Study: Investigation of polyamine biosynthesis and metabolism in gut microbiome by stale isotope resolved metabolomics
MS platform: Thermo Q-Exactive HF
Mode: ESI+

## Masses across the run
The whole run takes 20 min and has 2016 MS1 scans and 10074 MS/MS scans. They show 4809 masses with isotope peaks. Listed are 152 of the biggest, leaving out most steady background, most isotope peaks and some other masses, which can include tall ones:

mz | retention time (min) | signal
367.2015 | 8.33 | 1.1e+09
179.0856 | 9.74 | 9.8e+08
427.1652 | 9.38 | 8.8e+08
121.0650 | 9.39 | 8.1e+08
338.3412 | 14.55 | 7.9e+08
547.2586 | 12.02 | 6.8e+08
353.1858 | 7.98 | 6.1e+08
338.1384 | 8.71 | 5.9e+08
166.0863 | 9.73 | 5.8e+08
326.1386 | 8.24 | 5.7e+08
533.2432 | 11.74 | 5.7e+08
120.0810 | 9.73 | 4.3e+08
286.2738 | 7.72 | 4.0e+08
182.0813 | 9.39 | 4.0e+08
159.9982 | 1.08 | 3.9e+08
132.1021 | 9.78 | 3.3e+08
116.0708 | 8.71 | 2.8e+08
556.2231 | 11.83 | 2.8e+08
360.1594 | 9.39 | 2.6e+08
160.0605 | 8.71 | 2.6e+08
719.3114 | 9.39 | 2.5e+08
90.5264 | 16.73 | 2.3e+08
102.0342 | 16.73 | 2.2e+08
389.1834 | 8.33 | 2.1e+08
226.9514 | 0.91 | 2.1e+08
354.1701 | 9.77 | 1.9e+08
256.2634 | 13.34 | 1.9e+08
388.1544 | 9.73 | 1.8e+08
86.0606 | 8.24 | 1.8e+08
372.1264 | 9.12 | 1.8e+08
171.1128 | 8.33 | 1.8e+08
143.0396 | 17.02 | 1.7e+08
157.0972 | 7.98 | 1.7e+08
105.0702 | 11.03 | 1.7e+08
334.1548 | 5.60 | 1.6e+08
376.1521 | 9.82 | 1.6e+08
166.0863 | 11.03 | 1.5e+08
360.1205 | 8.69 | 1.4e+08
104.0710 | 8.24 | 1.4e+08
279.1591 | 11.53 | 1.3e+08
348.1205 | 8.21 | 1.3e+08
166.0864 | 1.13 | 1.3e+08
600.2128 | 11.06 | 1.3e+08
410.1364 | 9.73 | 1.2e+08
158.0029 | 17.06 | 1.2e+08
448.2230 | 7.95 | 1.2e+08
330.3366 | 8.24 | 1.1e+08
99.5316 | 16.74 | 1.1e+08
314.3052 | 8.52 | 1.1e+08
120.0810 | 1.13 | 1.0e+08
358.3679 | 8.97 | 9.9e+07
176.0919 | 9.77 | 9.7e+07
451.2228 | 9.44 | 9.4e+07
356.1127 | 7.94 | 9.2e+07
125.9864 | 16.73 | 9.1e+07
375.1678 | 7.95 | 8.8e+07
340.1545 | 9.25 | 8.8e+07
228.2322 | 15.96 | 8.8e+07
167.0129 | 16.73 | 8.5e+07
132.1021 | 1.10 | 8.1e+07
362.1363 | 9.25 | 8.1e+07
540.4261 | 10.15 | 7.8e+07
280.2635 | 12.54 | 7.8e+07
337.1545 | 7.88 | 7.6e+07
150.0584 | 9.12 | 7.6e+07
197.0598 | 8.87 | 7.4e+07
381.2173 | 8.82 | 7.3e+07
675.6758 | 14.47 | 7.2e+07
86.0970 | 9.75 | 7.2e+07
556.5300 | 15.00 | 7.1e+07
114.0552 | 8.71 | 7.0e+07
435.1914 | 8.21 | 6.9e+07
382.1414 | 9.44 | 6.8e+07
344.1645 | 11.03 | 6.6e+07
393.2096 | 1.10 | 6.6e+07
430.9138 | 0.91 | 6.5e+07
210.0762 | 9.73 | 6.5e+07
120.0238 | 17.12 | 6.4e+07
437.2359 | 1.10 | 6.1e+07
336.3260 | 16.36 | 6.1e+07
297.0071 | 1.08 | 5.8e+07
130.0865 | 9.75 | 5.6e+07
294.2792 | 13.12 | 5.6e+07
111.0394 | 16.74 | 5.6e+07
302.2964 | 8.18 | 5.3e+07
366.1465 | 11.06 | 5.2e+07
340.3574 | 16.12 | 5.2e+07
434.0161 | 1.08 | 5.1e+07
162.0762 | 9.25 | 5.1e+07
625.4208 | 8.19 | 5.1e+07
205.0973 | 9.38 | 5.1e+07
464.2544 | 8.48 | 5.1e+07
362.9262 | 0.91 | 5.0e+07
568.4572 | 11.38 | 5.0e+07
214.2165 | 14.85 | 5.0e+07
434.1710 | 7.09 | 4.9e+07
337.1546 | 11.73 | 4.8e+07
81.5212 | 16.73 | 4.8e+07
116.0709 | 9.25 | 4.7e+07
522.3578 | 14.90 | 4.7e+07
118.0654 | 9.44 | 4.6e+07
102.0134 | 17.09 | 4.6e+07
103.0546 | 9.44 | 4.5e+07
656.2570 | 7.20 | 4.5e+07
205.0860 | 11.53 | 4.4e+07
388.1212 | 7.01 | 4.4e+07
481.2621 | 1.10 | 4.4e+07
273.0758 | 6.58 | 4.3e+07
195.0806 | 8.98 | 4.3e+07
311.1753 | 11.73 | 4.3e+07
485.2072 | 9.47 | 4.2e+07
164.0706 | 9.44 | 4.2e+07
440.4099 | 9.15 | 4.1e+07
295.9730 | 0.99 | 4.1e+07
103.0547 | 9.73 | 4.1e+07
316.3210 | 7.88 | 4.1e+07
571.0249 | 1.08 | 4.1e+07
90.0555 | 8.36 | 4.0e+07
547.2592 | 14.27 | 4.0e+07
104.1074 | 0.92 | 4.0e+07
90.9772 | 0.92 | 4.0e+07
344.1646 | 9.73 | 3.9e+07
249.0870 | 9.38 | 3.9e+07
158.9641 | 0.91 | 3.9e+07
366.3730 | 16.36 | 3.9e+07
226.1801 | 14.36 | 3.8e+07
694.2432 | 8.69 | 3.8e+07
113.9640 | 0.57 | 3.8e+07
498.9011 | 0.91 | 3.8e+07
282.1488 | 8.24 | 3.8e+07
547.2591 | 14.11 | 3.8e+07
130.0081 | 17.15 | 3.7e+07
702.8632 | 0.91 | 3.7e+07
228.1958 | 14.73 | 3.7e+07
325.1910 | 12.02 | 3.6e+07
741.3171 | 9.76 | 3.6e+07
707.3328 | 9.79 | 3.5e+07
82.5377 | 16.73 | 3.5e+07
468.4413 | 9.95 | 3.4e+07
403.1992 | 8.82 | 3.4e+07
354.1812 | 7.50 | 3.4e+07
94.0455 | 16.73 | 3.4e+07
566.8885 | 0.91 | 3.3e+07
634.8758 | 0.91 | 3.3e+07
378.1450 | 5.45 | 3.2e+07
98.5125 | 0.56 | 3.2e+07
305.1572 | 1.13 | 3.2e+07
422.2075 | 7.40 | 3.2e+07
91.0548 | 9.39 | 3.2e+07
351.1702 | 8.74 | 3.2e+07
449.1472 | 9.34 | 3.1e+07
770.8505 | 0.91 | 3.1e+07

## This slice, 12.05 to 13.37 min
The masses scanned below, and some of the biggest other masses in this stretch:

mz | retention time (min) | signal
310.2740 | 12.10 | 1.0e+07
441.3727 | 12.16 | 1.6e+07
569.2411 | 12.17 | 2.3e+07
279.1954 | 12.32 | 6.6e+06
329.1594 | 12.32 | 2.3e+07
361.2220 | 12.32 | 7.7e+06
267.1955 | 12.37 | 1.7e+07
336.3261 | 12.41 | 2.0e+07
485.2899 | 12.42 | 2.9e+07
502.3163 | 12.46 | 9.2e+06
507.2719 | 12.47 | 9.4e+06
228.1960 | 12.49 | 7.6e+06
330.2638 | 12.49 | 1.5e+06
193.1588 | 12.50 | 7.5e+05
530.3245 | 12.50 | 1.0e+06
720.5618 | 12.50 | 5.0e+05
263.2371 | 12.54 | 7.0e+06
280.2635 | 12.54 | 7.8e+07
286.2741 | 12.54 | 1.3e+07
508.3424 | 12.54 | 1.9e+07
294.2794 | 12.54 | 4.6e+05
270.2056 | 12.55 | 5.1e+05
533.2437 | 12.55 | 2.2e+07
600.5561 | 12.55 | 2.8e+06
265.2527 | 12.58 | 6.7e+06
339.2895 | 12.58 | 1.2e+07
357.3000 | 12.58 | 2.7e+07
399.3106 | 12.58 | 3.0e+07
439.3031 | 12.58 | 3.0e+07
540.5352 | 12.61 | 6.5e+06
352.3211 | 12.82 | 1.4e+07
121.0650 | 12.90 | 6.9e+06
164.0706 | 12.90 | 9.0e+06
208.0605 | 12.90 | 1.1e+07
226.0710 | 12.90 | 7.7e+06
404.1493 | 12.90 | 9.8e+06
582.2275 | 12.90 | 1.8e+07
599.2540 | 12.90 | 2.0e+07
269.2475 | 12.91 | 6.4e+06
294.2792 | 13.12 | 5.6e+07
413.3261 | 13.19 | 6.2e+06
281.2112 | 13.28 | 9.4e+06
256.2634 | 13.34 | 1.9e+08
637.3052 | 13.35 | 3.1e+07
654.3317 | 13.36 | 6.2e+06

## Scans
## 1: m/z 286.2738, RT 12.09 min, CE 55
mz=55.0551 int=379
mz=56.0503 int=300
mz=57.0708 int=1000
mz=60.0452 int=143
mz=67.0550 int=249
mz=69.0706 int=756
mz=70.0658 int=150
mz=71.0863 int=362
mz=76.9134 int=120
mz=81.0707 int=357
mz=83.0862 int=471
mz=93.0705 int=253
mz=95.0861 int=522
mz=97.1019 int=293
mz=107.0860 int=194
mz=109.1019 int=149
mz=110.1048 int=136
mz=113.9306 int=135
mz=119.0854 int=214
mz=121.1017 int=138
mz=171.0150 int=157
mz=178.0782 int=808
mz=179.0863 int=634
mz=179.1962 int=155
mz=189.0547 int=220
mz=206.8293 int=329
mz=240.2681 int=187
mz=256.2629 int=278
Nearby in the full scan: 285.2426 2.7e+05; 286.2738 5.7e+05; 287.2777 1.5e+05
Best ion formula, uncertain: C17H36NO2+. Estimated probability 0.81.
Peaks: 121.1017: C9H13+; 119.0854: C9H11+; 109.1019: C8H13+; 107.0860: C8H11+; 97.1019: C7H13+; 95.0861: C7H11+; 93.0705: C7H9+; 83.0862: C6H11+; 81.0707: C6H9+; 71.0863: C5H11+; 70.0658: C4H8N+; 69.0706: C5H9+; 67.0550: C5H7+; 60.0452: C2H6NO+; 57.0708: C4H9+; 56.0503: C3H6N+; 55.0551: C4H7+

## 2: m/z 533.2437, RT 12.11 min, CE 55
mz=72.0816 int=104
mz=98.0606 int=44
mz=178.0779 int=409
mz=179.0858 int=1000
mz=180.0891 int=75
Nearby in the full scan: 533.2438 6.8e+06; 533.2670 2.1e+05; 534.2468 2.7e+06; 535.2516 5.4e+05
Ion C34H33N2O4+, likely [M+H]+ of C34H32N2O4; structure open. Estimated probability 0.93.
Peaks: 179.0858: C14H11+; 178.0779: C14H10+•; 98.0606: C5H8NO+; 72.0816: C4H10N+
Ranked candidates for C34H32N2O4 [M+H]+: O=C(NCCCCNC(=O)OCC1c2ccccc2-c2ccccc21)OCC1c2ccccc2-c2ccccc21 (in silico) (0.23); none of these (0.77)

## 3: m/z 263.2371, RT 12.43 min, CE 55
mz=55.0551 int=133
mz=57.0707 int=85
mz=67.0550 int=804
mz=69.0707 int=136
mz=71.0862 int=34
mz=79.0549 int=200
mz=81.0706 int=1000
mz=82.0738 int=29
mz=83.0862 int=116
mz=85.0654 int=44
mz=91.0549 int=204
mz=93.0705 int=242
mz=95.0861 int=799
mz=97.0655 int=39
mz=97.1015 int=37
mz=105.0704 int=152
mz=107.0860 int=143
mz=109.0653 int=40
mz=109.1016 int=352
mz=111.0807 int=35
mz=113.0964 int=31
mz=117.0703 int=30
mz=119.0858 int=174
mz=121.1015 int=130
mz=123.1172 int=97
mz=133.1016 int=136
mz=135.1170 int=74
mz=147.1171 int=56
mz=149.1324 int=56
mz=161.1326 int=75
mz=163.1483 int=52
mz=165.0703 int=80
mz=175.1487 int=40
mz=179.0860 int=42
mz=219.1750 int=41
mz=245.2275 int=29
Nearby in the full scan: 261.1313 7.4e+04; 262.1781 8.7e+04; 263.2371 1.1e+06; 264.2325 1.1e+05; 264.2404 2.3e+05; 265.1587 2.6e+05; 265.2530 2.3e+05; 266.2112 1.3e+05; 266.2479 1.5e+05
Ion formula C18H31O+; adduct and structure open. Estimated probability 1.00. Class: Fatty Acyls.
Peaks: 219.1750: C15H23O+ (C3H8 lost); 163.1483: C12H19+; 161.1326: C12H17+; 149.1324: C11H17+; 147.1171: C11H15+; 135.1170: C10H15+; 133.1016: C10H13+; 123.1172: C9H15+; 121.1015: C9H13+; 119.0858: C9H11+; 109.1016: C8H13+; 107.0860: C8H11+; 105.0704: C8H9+; 95.0861: C7H11+; 93.0705: C7H9+; 91.0549: C7H7+; 85.0654: C5H9O+; 83.0862: C6H11+; 81.0706: C6H9+; 79.0549: C6H7+; 69.0707: C5H9+; 67.0550: C5H7+; 57.0707: C4H9+; 55.0551: C4H7+

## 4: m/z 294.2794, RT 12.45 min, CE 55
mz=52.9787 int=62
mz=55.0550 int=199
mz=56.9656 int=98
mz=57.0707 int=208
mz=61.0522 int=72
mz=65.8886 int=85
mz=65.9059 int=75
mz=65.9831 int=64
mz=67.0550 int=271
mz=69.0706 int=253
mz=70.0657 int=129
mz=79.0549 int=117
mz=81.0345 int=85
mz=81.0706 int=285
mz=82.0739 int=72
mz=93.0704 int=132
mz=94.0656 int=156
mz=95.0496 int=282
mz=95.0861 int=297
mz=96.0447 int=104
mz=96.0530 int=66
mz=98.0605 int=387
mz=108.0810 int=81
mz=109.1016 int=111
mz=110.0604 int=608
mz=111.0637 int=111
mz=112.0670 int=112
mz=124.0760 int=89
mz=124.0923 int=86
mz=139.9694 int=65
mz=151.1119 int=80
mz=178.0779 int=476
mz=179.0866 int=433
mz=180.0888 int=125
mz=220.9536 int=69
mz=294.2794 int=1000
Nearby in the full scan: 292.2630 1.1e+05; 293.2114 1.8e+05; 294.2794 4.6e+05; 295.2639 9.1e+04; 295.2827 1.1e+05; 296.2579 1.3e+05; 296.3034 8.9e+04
Best ion formula, uncertain: C19H36NO+. Estimated probability 0.83.
Peaks: 294.2794: precursor; 151.1119: C10H15O+; 124.0760: C7H10NO+; 110.0604: C6H8NO+; 109.1016: C8H13+; 108.0810: C7H10N+; 98.0605: C5H8NO+; 96.0447: C5H6NO+; 95.0861: C7H11+; 95.0496: C6H7O+; 94.0656: C6H8N+; 93.0704: C7H9+; 81.0706: C6H9+; 81.0345: C5H5O+; 79.0549: C6H7+; 70.0657: C4H8N+; 69.0706: C5H9+; 67.0550: C5H7+; 57.0707: C4H9+; 55.0550: C4H7+

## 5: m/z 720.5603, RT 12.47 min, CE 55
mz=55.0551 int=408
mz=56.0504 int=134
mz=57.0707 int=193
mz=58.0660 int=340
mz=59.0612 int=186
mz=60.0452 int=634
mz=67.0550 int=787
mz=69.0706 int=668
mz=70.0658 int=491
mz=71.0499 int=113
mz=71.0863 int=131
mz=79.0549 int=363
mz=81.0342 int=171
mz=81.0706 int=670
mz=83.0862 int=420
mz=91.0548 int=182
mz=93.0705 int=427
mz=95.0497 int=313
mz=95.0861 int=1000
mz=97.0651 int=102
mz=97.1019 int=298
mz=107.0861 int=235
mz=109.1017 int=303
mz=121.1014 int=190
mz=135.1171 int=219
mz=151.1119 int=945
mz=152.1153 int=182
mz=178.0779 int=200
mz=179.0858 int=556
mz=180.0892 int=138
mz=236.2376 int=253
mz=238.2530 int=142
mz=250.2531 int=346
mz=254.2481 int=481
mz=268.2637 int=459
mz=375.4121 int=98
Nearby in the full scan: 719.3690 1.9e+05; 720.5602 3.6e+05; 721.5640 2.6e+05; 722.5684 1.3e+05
Small ions: 135.1171 C10H15+, 121.1014 C9H13+, 109.1017 C8H13+, 107.0861 C8H11+, 97.1019 C7H13+, 97.0651 C6H9O+, 95.0861 C7H11+, 95.0497 C6H7O+, 93.0705 C7H9+, 91.0548 C7H7+, 83.0862 C6H11+, 81.0706 C6H9+, 81.0342 C5H5O+, 79.0549 C6H7+, 71.0863 C5H11+, 71.0499 C4H7O+, 70.0658 C4H8N+, 69.0706 C5H9+, 67.0550 C5H7+. Often a marker: 91.0548 (benzyl or tropylium), 70.0658 (proline immonium); isomers are possible. Formula: undetermined. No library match.

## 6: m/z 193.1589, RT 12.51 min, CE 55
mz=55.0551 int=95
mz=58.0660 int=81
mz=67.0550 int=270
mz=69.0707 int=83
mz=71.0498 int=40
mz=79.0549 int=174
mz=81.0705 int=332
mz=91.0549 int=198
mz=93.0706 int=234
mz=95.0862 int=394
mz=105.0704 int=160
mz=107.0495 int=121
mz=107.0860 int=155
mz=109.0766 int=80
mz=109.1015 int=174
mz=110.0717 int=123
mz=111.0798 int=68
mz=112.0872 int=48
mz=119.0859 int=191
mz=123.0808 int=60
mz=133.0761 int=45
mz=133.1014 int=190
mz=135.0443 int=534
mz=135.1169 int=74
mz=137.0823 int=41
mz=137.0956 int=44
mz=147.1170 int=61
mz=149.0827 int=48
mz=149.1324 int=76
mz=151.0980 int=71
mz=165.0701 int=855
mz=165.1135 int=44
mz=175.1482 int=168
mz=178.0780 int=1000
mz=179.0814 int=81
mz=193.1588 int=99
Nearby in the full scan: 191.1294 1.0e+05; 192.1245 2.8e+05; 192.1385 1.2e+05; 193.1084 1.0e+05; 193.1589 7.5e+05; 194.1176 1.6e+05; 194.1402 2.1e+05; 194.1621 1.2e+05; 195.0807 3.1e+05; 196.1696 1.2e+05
Ion C13H21O+, likely [M+H]+ of C13H20O; structure open. Estimated probability 0.85.
Peaks: 193.1588: precursor; 175.1482: C13H19+ (H2O lost); 149.1324: C11H17+ (C2H4O lost); 147.1170: C11H15+ (C2H6O lost); 135.1169: C10H15+ (C3H6O lost); 133.1014: C10H13+ (C3H8O lost); 123.0808: C8H11O+ (C5H10 lost); 119.0859: C9H11+ (C4H10O lost); 109.1015: C8H13+ (C5H8O lost); 107.0860: C8H11+ (C5H10O lost); 107.0495: C7H7O+ (C6H14 lost); 105.0704: C8H9+ (C5H12O lost); 95.0862: C7H11+ (C6H10O lost); 93.0706: C7H9+; 91.0549: C7H7+; 81.0705: C6H9+; 79.0549: C6H7+; 71.0498: C4H7O+; 69.0707: C5H9+; 67.0550: C5H7+; 55.0551: C4H7+

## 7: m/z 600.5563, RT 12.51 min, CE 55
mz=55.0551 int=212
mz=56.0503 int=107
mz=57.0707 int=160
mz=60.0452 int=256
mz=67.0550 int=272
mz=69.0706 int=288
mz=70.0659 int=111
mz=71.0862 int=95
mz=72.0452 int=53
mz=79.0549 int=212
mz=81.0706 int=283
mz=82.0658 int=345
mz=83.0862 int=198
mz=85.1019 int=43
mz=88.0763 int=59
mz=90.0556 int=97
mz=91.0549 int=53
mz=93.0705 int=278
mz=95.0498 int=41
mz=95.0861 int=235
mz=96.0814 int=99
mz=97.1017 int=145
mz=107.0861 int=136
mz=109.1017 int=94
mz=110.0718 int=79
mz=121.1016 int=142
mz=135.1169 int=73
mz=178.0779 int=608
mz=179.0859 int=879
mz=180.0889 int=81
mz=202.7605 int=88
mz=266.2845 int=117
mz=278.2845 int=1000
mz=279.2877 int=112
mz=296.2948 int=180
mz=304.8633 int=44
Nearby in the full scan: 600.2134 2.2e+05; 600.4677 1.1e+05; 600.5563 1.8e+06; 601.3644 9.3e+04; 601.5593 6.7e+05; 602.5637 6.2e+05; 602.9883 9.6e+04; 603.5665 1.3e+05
Best ion formula, uncertain: C36H74NO5+. Estimated probability 0.84.
Peaks: 135.1169: C10H15+; 121.1016: C9H13+; 109.1017: C8H13+; 107.0861: C8H11+; 97.1017: C7H13+; 96.0814: C6H10N+; 95.0861: C7H11+; 95.0498: C6H7O+; 93.0705: C7H9+; 91.0549: C7H7+; 90.0556: C3H8NO2+; 88.0763: C4H10NO+; 85.1019: C6H13+; 83.0862: C6H11+; 82.0658: C5H8N+; 81.0706: C6H9+; 79.0549: C6H7+; 72.0452: C3H6NO+; 71.0862: C5H11+; 70.0659: C4H8N+; 69.0706: C5H9+; 67.0550: C5H7+; 60.0452: C2H6NO+; 57.0707: C4H9+; 56.0503: C3H6N+; 55.0551: C4H7+

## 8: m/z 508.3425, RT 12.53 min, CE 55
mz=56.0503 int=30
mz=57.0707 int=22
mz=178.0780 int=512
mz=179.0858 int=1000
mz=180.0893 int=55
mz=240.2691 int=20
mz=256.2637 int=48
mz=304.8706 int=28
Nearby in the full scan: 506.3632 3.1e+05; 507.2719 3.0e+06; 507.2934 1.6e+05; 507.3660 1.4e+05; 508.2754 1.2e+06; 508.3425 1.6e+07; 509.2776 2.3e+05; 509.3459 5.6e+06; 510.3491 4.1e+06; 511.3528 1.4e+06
Best ion formula, uncertain: C32H46NO4+. Estimated probability 0.74. Class: Fluorenes.
Peaks: 179.0858: C14H11+; 178.0780: C14H10+•

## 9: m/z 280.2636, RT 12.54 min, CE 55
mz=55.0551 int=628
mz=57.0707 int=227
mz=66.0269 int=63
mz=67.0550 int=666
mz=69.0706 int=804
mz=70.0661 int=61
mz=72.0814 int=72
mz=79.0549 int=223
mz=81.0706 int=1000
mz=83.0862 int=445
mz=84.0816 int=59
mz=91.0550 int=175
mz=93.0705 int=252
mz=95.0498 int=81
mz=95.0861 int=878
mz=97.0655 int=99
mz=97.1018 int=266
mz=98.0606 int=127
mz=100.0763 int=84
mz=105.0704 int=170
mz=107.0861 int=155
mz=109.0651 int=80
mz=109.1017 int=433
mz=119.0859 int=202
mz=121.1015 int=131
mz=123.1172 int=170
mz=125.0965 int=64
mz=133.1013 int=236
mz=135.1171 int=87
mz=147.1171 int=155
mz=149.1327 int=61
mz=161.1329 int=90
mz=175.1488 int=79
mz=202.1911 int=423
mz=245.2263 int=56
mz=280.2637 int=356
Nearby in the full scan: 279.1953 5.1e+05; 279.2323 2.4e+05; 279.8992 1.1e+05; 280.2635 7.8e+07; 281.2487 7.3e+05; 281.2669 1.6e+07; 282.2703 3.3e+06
A weak lead: FA 18:2 amide, C18H33NO, [M+H]+. Estimated probability 0.64.
Peaks: 280.2637: precursor; 149.1327: C11H17+; 147.1171: C11H15+; 135.1171: C10H15+; 133.1013: C10H13+; 125.0965: C8H13O+; 123.1172: C9H15+; 121.1015: C9H13+; 119.0859: C9H11+; 109.1017: C8H13+; 109.0651: C7H9O+; 107.0861: C8H11+; 105.0704: C8H9+; 100.0763: C5H10NO+; 98.0606: C5H8NO+; 97.1018: C7H13+; 97.0655: C6H9O+; 95.0861: C7H11+; 95.0498: C6H7O+; 93.0705: C7H9+; 91.0550: C7H7+; 84.0816: C5H10N+; 83.0862: C6H11+; 81.0706: C6H9+; 79.0549: C6H7+; 72.0814: C4H10N+; 70.0661: C4H8N+; 69.0706: C5H9+; 67.0550: C5H7+; 57.0707: C4H9+; 55.0551: C4H7+

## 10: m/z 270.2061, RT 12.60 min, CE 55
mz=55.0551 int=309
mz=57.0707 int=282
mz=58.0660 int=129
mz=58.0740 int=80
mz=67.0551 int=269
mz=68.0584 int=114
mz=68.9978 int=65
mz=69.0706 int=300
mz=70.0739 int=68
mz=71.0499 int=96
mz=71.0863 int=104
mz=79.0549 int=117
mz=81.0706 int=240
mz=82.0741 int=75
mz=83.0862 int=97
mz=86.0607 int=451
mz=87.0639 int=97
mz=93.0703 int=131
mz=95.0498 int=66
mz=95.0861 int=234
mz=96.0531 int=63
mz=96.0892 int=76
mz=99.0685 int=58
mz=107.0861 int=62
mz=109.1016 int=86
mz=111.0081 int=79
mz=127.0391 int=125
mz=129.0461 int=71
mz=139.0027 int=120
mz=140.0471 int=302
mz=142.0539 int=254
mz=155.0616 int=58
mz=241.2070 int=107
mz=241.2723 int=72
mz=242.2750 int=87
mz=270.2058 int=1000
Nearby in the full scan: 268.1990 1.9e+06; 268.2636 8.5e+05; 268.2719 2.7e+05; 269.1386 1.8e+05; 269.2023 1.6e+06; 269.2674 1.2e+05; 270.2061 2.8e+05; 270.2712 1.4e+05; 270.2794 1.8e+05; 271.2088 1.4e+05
Small ions: 127.0391 C6H7O3+, 109.1016 C8H13+, 107.0861 C8H11+, 95.0861 C7H11+, 95.0498 C6H7O+, 93.0703 C7H9+, 86.0607 C4H8NO+, 83.0862 C6H11+, 81.0706 C6H9+, 79.0549 C6H7+, 71.0863 C5H11+, 71.0499 C4H7O+, 69.0706 C5H9+, 67.0551 C5H7+. Formula: undetermined. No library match. The spectrum may be mixed.

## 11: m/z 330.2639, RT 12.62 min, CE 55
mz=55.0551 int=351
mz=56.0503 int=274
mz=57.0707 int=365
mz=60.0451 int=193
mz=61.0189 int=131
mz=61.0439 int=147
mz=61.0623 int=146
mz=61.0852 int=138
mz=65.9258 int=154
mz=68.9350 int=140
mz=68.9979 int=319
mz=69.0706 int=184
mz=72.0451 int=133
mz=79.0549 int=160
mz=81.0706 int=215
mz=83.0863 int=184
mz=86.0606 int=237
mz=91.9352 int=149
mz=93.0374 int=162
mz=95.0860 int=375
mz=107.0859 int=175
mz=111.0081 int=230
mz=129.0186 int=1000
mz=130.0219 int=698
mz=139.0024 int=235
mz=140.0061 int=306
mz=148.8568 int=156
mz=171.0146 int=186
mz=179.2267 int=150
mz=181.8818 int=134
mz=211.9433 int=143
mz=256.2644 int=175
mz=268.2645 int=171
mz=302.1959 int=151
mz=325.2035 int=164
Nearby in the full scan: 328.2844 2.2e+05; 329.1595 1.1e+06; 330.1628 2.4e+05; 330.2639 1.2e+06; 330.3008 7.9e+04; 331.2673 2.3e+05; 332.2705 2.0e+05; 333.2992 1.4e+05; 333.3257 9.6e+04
Best ion formula, uncertain: C18H36NO4+. Estimated probability 0.56.
Peaks: 268.2645: C17H34NO+ (CH2O3 lost); 256.2644: C16H34NO+ (C2H2O3 lost); 129.0186: C5H5O4+; 111.0081: C5H3O3+; 107.0859: C8H11+; 95.0860: C7H11+; 86.0606: C4H8NO+; 83.0863: C6H11+; 81.0706: C6H9+; 79.0549: C6H7+; 72.0451: C3H6NO+; 69.0706: C5H9+; 68.9979: C3HO2+; 60.0451: C2H6NO+; 57.0707: C4H9+; 56.0503: C3H6N+; 55.0551: C4H7+

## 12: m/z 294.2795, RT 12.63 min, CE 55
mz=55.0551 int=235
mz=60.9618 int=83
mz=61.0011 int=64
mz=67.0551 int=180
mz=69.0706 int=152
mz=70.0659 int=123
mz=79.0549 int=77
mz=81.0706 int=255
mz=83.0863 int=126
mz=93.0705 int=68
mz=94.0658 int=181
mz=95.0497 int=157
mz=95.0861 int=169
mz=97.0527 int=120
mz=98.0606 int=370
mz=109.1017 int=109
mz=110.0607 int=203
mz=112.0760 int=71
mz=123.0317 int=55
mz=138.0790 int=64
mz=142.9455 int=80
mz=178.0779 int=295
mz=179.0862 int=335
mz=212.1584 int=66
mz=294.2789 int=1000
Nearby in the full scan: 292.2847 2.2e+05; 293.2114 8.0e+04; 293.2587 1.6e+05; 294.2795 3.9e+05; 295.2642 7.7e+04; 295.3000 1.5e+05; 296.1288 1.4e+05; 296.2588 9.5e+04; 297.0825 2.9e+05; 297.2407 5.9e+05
Ion C19H36NO+, likely [M+H]+ of C19H35NO; structure open. Estimated probability 0.80.
Peaks: 294.2789: precursor; 112.0760: C6H10NO+; 110.0607: C6H8NO+; 109.1017: C8H13+; 98.0606: C5H8NO+; 95.0861: C7H11+; 95.0497: C6H7O+; 94.0658: C6H8N+; 93.0705: C7H9+; 83.0863: C6H11+; 81.0706: C6H9+; 79.0549: C6H7+; 70.0659: C4H8N+; 69.0706: C5H9+; 67.0551: C5H7+; 55.0551: C4H7+

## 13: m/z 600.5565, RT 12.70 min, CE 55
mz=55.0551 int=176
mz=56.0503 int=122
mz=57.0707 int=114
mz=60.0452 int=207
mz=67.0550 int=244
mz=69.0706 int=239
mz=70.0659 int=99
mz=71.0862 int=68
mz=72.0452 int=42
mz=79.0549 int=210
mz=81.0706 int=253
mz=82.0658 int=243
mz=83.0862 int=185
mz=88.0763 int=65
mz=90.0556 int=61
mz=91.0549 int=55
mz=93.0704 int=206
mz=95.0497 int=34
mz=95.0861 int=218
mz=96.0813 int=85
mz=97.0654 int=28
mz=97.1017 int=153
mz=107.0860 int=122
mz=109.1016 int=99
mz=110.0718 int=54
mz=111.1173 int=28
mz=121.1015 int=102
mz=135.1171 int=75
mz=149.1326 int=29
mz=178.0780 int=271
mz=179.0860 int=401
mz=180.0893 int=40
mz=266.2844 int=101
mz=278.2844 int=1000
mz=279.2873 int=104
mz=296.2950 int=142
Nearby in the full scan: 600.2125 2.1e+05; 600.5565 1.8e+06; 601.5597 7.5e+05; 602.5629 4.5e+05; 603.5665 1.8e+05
Best ion formula, uncertain: C36H74NO5+. Estimated probability 0.84.
Peaks: 135.1171: C10H15+; 121.1015: C9H13+; 109.1016: C8H13+; 107.0860: C8H11+; 97.1017: C7H13+; 96.0813: C6H10N+; 95.0861: C7H11+; 93.0704: C7H9+; 91.0549: C7H7+; 90.0556: C3H8NO2+; 88.0763: C4H10NO+; 83.0862: C6H11+; 82.0658: C5H8N+; 81.0706: C6H9+; 79.0549: C6H7+; 72.0452: C3H6NO+; 71.0862: C5H11+; 70.0659: C4H8N+; 69.0706: C5H9+; 67.0550: C5H7+; 60.0452: C2H6NO+; 57.0707: C4H9+; 56.0503: C3H6N+; 55.0551: C4H7+

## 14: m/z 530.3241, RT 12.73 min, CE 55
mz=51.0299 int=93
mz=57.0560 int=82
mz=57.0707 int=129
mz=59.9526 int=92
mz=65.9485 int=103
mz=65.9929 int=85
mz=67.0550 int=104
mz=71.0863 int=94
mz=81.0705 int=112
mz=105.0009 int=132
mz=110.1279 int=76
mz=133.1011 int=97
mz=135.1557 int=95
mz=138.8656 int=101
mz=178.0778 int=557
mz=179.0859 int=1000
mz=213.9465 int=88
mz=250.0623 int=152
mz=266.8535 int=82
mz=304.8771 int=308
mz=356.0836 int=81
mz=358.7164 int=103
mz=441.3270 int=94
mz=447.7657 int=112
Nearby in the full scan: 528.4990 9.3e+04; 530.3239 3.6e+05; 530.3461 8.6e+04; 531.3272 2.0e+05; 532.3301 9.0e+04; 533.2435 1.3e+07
Best ion formula, uncertain: C32H45NNaO4+. Another ion of the same compound would help confirm this. Estimated probability 0.72.
Peaks: 179.0859: C14H11+; 178.0778: C14H10+•; 133.1011: C10H13+; 81.0705: C6H9+; 71.0863: C5H11+; 67.0550: C5H7+; 57.0707: C4H9+

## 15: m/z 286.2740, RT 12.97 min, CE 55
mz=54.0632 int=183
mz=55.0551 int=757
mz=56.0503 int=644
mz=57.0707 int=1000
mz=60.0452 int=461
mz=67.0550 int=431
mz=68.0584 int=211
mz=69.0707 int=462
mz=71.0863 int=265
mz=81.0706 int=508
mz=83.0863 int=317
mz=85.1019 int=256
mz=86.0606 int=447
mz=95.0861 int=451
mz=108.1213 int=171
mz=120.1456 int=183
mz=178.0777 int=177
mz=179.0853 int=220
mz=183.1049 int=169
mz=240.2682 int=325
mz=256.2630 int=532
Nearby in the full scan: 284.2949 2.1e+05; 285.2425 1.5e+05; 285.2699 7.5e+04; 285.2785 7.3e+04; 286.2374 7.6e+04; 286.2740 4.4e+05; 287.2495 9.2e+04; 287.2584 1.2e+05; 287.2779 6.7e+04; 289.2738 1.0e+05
Ion formula C17H36NO2+; adduct and structure open. Estimated probability 1.00.
Peaks: 95.0861: C7H11+; 86.0606: C4H8NO+; 85.1019: C6H13+; 83.0863: C6H11+; 81.0706: C6H9+; 71.0863: C5H11+; 69.0707: C5H9+; 67.0550: C5H7+; 60.0452: C2H6NO+; 57.0707: C4H9+; 56.0503: C3H6N+; 55.0551: C4H7+

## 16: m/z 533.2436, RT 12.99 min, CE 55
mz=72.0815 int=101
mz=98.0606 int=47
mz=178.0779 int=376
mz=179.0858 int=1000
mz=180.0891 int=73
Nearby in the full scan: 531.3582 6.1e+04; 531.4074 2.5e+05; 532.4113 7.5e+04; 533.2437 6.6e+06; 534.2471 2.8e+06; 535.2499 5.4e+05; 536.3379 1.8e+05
Ion formula C34H33N2O4+; adduct and structure open. Estimated probability 0.93.
Peaks: 179.0858: C14H11+; 178.0779: C14H10+•; 98.0606: C5H8NO+; 72.0815: C4H10N+

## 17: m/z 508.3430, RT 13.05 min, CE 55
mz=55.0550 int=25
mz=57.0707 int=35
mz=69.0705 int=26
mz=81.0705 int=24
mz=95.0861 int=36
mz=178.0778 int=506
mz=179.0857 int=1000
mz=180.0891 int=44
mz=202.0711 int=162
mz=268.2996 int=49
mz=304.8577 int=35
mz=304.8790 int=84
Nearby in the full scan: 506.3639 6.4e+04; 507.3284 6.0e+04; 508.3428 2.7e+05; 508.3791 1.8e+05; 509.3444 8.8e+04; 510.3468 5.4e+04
Best ion formula, uncertain: C32H46NO4+. Estimated probability 0.74. Class: Fluorenes.
Peaks: 179.0857: C14H11+; 178.0778: C14H10+•

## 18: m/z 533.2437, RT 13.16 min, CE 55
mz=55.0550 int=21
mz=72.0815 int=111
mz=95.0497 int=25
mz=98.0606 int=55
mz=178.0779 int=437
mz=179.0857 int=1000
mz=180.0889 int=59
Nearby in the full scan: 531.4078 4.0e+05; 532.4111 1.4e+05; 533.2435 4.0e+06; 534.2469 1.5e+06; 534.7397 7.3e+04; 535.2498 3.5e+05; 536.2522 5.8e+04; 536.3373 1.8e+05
Ion C34H33N2O4+, likely [M+H]+ of C34H32N2O4; structure open. Estimated probability 0.93.
Peaks: 179.0857: C14H11+; 178.0779: C14H10+•; 98.0606: C5H8NO+; 72.0815: C4H10N+
Ranked candidates for C34H32N2O4 [M+H]+: O=C(NCCCCNC(=O)OCC1c2ccccc2-c2ccccc21)OCC1c2ccccc2-c2ccccc21 (in silico) (0.23); none of these (0.77)

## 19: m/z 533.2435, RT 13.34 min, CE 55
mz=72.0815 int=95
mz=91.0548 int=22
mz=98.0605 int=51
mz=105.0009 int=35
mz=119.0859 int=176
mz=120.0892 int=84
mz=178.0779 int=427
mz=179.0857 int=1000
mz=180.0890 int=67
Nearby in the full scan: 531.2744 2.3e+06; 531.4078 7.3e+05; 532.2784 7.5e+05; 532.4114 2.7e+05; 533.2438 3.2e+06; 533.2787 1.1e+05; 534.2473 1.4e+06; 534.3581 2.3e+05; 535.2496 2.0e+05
Ion C34H33N2O4+, likely [M+H]+ of C34H32N2O4; structure open. Estimated probability 0.91.
Peaks: 179.0857: C14H11+; 178.0779: C14H10+•; 119.0859: C9H11+; 98.0605: C5H8NO+; 72.0815: C4H10N+
Ranked candidates for C34H32N2O4 [M+H]+: O=C(NCCCCNC(=O)OCC1c2ccccc2-c2ccccc21)OCC1c2ccccc2-c2ccccc21 (in silico) (0.23); none of these (0.77)

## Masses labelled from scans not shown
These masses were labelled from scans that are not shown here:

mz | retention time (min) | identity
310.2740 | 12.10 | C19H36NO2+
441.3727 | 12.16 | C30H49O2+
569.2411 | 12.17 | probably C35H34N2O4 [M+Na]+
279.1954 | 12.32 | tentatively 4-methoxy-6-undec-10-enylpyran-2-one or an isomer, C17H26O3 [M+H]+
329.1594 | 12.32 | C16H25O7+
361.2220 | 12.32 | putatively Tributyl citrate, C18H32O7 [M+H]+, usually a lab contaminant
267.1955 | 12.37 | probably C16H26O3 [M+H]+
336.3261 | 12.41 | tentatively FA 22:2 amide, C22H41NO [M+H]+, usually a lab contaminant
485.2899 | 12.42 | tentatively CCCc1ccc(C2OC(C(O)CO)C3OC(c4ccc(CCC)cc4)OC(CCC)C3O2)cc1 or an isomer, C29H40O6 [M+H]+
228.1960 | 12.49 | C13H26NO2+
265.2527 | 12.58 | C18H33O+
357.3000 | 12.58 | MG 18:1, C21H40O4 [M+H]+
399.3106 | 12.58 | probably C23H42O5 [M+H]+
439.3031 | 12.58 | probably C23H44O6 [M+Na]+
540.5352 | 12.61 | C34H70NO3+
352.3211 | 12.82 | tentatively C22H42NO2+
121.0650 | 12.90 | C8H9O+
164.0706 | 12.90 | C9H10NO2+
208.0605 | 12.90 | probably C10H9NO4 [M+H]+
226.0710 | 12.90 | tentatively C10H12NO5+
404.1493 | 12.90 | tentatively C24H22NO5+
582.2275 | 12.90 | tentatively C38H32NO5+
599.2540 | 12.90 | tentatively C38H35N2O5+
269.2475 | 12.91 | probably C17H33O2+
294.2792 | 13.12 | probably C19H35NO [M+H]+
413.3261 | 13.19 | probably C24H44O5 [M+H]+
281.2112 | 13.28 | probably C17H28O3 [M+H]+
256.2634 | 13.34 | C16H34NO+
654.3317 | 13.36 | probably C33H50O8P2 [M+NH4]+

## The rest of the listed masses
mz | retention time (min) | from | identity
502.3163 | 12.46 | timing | probably [M+NH4]+ of the molecule that gives 485.2899 (C29H40O6)
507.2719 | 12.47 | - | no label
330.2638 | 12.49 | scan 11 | tentatively C18H36NO4+
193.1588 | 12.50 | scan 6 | probably C13H20O [M+H]+
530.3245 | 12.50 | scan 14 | tentatively C32H45NNaO4+
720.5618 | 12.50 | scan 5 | no label
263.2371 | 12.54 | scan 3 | C18H31O+
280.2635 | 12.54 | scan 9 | tentatively FA 18:2 amide, C18H33NO [M+H]+
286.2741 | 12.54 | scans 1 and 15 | tentatively C17H36NO2+
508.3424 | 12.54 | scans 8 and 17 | tentatively C32H46NO4+
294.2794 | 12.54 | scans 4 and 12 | probably C19H35NO [M+H]+
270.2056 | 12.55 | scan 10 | no label
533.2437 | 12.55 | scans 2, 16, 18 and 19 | probably C34H32N2O4 [M+H]+
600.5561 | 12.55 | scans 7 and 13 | tentatively C36H74NO5+
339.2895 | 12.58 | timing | probably [M+H-H2O]+ of the molecule that gives 357.3000 (MG 18:1)
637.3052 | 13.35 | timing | probably [M+H]+ of the molecule that gives 654.3317 (C33H50O8P2)

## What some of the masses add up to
- At 12.42 min, 2 masses probably come from one molecule, tentatively CCCc1ccc(C2OC(C(O)CO)C3OC(c4ccc(CCC)cc4)OC(CCC)C3O2)cc1 or an isomer (C29H40O6): 485.2899 [M+H]+ and 502.3163 [M+NH4]+.
- At 12.58 min, 2 masses probably come from one molecule, MG 18:1 (C21H40O4): 357.3000 [M+H]+ and 339.2895 [M+H-H2O]+.
- At 13.36 min, 2 masses probably come from one molecule, C33H50O8P2: 654.3317 [M+NH4]+ and 637.3052 [M+H]+.